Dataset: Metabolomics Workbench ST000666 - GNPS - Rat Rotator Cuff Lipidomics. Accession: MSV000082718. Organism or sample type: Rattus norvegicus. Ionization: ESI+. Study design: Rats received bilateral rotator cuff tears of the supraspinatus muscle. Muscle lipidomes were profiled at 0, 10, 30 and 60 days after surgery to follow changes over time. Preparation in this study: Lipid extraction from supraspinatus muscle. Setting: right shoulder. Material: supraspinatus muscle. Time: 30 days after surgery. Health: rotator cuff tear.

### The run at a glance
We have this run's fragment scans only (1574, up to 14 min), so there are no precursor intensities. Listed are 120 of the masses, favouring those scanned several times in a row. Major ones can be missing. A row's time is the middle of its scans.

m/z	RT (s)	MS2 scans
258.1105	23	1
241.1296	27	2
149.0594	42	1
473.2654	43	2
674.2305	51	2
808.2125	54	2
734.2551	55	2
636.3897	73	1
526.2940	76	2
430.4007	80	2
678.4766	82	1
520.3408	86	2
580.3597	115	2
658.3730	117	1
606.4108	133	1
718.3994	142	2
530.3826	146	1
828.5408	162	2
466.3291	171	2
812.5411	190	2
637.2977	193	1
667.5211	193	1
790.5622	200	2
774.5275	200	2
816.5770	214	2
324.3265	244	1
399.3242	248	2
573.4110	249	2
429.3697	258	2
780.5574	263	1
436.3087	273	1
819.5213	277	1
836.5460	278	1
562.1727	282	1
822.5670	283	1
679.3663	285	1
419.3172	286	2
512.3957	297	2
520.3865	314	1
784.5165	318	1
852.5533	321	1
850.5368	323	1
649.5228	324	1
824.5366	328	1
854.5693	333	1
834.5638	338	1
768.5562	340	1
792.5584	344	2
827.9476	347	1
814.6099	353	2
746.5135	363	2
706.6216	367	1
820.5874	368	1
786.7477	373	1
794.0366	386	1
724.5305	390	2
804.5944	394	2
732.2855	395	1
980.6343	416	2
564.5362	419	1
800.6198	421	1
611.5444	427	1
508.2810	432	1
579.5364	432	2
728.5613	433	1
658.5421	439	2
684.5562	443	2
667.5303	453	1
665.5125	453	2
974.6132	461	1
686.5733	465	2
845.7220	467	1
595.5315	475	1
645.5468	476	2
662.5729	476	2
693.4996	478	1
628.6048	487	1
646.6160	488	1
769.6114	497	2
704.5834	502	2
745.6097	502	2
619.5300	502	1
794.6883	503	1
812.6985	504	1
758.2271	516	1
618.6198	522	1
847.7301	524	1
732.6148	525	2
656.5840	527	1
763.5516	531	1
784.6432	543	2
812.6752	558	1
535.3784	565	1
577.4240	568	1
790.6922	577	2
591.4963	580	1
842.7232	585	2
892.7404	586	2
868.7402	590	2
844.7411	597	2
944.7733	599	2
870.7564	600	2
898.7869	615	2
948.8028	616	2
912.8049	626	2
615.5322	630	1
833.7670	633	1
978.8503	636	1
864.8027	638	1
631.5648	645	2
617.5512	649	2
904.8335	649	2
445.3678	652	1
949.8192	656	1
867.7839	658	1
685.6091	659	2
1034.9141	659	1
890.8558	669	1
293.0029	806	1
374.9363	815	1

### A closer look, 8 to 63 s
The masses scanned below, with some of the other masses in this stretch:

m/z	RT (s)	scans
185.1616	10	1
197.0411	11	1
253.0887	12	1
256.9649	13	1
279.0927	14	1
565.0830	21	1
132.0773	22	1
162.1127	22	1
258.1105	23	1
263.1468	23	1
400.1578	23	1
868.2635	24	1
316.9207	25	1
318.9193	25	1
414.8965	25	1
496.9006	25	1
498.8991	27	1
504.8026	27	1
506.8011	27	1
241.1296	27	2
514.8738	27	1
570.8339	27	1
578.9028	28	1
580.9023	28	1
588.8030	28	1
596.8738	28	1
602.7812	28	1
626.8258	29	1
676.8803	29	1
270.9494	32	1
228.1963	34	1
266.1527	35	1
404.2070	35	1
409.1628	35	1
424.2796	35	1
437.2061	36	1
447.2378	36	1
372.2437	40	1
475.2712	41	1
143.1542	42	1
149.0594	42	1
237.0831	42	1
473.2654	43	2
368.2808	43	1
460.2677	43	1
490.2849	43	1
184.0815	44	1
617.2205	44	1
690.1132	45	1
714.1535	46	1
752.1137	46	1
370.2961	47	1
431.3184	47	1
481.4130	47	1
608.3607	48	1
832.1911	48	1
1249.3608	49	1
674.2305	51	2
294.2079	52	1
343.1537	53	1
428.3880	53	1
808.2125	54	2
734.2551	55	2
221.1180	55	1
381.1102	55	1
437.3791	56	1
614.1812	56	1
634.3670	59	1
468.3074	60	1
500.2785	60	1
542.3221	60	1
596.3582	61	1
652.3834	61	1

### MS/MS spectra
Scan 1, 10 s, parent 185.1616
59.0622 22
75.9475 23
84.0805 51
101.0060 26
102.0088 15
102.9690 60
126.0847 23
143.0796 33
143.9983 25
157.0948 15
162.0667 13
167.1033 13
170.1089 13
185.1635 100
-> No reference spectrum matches. No confident formula.

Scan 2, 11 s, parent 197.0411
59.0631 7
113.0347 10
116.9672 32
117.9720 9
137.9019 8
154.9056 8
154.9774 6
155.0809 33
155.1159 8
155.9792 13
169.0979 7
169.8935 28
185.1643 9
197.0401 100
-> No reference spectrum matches. No confident formula.

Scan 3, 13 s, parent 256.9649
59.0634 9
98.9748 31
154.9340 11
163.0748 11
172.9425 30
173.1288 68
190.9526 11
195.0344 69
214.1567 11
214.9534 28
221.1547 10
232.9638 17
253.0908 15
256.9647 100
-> Reads as inorganic or metal-containing ion. A better scan would help confirm this.

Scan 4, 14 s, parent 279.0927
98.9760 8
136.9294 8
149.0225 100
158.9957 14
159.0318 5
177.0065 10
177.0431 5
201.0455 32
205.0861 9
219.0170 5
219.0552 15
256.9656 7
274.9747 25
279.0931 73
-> Composition C18H16OP+; not identified further. Some main peaks are unassigned, so the spectrum may be mixed.

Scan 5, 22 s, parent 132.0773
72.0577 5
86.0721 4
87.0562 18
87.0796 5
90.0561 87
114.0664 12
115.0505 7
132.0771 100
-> [M+H]+, C4H9N3O2, CN(CC(=O)O)C(=N)N, Creatine [level 2]. (Organic acids and derivatives / Carboxylic acids and derivatives).
Peaks:
  87.0562 C3H7N2O+
  90.0561 C3H8NO2+
  114.0664 C4H8N3O+
  132.0771 C4H10N3O2+ precursor

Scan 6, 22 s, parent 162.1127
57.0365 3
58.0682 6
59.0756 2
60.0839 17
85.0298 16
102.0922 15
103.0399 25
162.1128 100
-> Composition C7H16NO3+; not identified further. A better scan would help confirm this.

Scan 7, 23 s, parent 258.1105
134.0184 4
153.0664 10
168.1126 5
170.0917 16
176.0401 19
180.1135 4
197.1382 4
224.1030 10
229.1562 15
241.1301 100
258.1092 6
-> Composition C8H21NO6P+; not identified further. A better scan would help confirm this. Some main peaks are unassigned, so the spectrum may be mixed.

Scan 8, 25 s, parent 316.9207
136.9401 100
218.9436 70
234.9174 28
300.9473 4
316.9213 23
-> Probably not a sample metabolite as such: salt cluster ion, C4H9O8PNaK2+.

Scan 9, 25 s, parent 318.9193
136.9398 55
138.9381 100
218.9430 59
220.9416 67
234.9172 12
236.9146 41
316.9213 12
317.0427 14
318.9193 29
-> Reads as inorganic or metal-containing ion.

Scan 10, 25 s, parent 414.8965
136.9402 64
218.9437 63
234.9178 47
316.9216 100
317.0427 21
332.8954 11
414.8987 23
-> Reads as inorganic or metal-containing ion.

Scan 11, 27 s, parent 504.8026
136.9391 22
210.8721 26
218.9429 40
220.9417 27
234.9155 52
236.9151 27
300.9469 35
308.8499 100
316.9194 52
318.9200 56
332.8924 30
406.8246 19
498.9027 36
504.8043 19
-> Reads as inorganic or metal-containing ion.

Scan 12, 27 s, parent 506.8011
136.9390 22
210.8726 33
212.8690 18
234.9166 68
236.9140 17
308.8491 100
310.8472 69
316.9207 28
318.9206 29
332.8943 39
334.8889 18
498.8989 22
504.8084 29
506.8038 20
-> Reads as inorganic or metal-containing ion.

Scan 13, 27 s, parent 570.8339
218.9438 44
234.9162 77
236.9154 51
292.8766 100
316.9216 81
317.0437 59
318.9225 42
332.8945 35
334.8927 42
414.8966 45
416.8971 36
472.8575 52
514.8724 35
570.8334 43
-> Reads as inorganic or metal-containing ion.

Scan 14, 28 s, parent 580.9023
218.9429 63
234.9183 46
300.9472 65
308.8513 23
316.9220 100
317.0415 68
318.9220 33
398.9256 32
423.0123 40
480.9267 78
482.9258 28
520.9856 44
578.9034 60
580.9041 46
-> Reads as inorganic or metal-containing ion.

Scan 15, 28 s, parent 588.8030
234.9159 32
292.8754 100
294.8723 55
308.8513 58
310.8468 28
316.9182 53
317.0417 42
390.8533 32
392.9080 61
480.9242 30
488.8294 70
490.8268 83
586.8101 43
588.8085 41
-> Reads as inorganic or metal-containing ion.

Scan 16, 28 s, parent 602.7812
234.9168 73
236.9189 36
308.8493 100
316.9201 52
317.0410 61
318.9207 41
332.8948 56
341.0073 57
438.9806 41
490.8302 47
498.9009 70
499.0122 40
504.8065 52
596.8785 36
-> Reads as inorganic or metal-containing ion.

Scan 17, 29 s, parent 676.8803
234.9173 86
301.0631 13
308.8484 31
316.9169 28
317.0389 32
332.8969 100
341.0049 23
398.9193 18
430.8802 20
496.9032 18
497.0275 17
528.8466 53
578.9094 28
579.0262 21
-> Reads as inorganic or metal-containing ion.

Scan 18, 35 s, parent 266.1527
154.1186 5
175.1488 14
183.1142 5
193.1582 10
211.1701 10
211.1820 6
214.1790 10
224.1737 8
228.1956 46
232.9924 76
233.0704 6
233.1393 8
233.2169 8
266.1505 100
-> Composition C13H25KNO2+; not identified further. Another ion of the same compound would help confirm this. Some main peaks are unassigned, so the spectrum may be mixed.

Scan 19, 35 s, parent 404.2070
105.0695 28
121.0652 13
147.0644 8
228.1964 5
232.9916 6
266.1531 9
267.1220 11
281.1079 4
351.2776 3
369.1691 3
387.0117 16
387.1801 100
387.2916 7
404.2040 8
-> C22H30NO6+; most likely C22H26O6 as [M+NH4]+. No structure assigned.
Chance of each structure for C22H26O6 [M+NH4]+:
  0.47 Cc1ccc(C2OC3COC(c4ccc(C)cc4)OC3C(C(O)CO)O2)cc1
  0.06 Cc1cccc(C2OC3COC(c4cccc(C)c4)OC3C(C(O)CO)O2)c1
  0.05 Cc1ccccc1C1OC2COC(c3ccccc3C)OC2C(C(O)CO)O1
  0.04 Cc1ccc(C2OCC(C3OC(c4ccc(C)cc4)OC3C(O)CO)O2)cc1
  0.38 not listed
Peaks:
  105.0695 C8H9+
  121.0652 C8H9O+
  266.1531 C18H20NO+
  267.1220 C14H19O5+
  387.1801 C22H27O6+
  404.2040 C22H30NO6+ precursor

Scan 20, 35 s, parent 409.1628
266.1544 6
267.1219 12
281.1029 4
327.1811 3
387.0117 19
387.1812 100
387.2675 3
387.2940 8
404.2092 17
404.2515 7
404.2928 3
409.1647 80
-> Elutes with scan 19, and the two masses fit one molecule, C22H26O6, as [M+NH4]+ there and [M+Na]+ here. So this ion is probably C22H26NaO6+.

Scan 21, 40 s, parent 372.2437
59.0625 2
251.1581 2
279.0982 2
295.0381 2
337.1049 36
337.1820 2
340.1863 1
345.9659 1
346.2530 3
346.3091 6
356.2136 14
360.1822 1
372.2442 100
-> Ion formula probably C25H30N3+.

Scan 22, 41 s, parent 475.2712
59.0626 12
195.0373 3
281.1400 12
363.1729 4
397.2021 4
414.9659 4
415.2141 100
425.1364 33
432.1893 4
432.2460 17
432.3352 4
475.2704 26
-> Ion formula probably C28H35N4O3+.
Chance of each structure for C28H34N4O3 [M+H]+:
  0.09 CC(C)OC1CCC(C(=O)N2Cc3cccnc3Nc3ccc(C4=CCN(C)C(=O)C4)cc32)CC1
  0.05 CC(C)OC1CCC(C(=O)N2Cc3cccnc3Nc3ccc(C4(C#N)CCOCC4)cc32)CC1
  0.86 not listed
Peaks:
  281.1400 C16H17N4O+
  415.2141 C25H27N4O2+
  475.2704 C28H35N4O3+ precursor

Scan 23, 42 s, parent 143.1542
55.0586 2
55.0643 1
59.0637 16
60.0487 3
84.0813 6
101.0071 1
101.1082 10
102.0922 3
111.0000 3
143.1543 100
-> C8H19N2+; most likely C8H18N2 as [M+H]+. No structure assigned.

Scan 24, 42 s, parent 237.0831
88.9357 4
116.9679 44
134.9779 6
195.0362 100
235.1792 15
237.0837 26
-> Reads as inorganic or metal-containing ion.

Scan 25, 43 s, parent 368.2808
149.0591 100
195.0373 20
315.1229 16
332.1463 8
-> Ion formula probably C21H38NO4+. A better scan would help confirm this.
Peaks:
  149.0591 C9H9O2+

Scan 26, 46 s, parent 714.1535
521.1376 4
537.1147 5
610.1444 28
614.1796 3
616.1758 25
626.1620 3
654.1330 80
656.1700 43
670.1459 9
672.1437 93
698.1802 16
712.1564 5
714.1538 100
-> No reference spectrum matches. No confident formula. Losses from the precursor: C2H2O to 672.1437, C2H4O2 to 654.1330, H3PO4 to 616.1758.

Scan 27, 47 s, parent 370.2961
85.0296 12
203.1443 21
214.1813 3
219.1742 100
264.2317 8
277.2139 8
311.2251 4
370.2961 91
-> Ion formula probably C21H40NO4+. The call may need more than this one scan.

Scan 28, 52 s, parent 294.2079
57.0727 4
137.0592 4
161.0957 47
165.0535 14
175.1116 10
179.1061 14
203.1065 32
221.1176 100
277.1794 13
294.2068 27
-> Composition C17H28NO3+; not identified further. Likely class: Benzene and substituted derivatives.
Peaks:
  137.0592 C8H9O2+
  161.0957 C11H13O+
  175.1116 C12H15O+
  179.1061 C11H15O2+
  221.1176 C13H17O3+
  277.1794 C17H25O3+
  294.2068 C17H28NO3+ precursor

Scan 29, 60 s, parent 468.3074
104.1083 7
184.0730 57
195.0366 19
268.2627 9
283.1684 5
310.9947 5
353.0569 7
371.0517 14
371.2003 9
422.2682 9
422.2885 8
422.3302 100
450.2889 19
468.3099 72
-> [M+H]+ of LPC 14:0, C22H46NO7P (rule-based lipid annotation).
Peaks:
  268.2627 C17H34NO+
  283.1684 C12H28O5P+
  422.2682 C20H41NO6P+
  468.3099 C22H47NO7P+ precursor

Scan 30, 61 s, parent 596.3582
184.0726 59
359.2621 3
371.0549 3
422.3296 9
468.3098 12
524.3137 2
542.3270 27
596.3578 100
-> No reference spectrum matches. Ranked ion formulas (unconfirmed): C35H50NO7+, score 0.46. Losses from the precursor: 3 H2O to 542.3270.

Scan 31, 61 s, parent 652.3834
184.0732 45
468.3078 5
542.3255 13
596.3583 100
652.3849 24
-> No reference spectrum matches. Ranked ion formulas (unconfirmed): C31H59NO11P+, score 0.50. Top candidate: [M+H]+ of C31H58NO11P. Assuming C31H59NO11P+: assigned ions: 596.3583 C28H55NO10P+, 542.3255 C28H49NO7P+, 468.3078 C22H47NO7P+.

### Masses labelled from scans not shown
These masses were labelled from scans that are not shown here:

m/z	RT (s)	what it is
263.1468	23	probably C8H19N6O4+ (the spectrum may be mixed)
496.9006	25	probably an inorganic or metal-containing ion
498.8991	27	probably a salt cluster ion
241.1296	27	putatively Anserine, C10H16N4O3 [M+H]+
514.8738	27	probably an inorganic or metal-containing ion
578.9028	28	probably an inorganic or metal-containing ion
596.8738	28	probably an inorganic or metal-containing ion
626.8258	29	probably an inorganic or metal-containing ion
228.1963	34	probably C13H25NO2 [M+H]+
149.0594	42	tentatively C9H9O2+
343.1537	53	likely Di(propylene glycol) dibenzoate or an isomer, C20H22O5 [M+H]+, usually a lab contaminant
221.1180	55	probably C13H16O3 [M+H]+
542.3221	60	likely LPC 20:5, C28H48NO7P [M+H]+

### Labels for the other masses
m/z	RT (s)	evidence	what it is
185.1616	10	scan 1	unassigned
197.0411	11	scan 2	unassigned
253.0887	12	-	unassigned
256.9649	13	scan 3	probably an inorganic or metal-containing ion
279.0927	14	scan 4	probably C18H16OP+ (the spectrum may be mixed)
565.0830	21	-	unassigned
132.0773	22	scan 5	putatively Creatine, C4H9N3O2 [M+H]+
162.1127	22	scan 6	probably C7H16NO3+
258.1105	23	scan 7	probably C8H21NO6P+ (the spectrum may be mixed)
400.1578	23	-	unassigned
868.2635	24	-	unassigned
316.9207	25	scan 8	probably a salt cluster ion
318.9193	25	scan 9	probably an inorganic or metal-containing ion
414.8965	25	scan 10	probably an inorganic or metal-containing ion
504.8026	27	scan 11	probably an inorganic or metal-containing ion
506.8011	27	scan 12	probably an inorganic or metal-containing ion
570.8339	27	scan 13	probably an inorganic or metal-containing ion
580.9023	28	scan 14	probably an inorganic or metal-containing ion
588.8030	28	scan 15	probably an inorganic or metal-containing ion
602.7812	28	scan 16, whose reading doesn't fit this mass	unassigned
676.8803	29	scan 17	probably an inorganic or metal-containing ion
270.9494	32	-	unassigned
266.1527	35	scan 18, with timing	probably [M+K]+ of the molecule that gives 228.1963 (C13H25NO2)
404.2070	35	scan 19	probably C22H26O6 [M+NH4]+
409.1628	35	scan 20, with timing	probably [M+Na]+ of the molecule that gives 404.2070 (C22H26O6)
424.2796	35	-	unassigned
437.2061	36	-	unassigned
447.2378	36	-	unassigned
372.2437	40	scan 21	tentatively C25H30N3+
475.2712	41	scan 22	tentatively C28H35N4O3+
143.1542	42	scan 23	probably C8H18N2 [M+H]+
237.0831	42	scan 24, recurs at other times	probably an inorganic or metal-containing ion (perhaps background, or a peak's tail)
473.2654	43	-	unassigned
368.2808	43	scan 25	tentatively C21H38NO4+
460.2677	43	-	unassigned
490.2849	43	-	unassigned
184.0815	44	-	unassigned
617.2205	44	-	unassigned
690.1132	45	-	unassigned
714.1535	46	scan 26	unassigned
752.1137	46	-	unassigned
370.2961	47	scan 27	tentatively C21H40NO4+
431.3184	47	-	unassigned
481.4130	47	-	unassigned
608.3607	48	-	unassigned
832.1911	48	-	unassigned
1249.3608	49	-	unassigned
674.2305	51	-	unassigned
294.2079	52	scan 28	C17H28NO3+
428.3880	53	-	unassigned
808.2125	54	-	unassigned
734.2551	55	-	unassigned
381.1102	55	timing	probably [M+K]+ of the molecule that gives 343.1537 (likely Di(propylene glycol) dibenzoate or an isomer), usually a lab contaminant
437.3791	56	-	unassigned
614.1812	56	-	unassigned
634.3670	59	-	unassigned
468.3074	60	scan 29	LPC 14:0, C22H46NO7P [M+H]+
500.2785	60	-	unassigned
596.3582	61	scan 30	unassigned
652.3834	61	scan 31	unassigned

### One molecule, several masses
- At 34 s, 2 masses probably come from one molecule, C13H25NO2: 228.1963 [M+H]+ and 266.1527 [M+K]+.
- At 35 s, 2 masses probably come from one molecule, C22H26O6: 404.2070 [M+NH4]+ and 409.1628 [M+Na]+.
- At 53 s, 2 masses probably come from one molecule, likely Di(propylene glycol) dibenzoate or an isomer (C20H22O5), usually a lab contaminant: 343.1537 [M+H]+ and 381.1102 [M+K]+.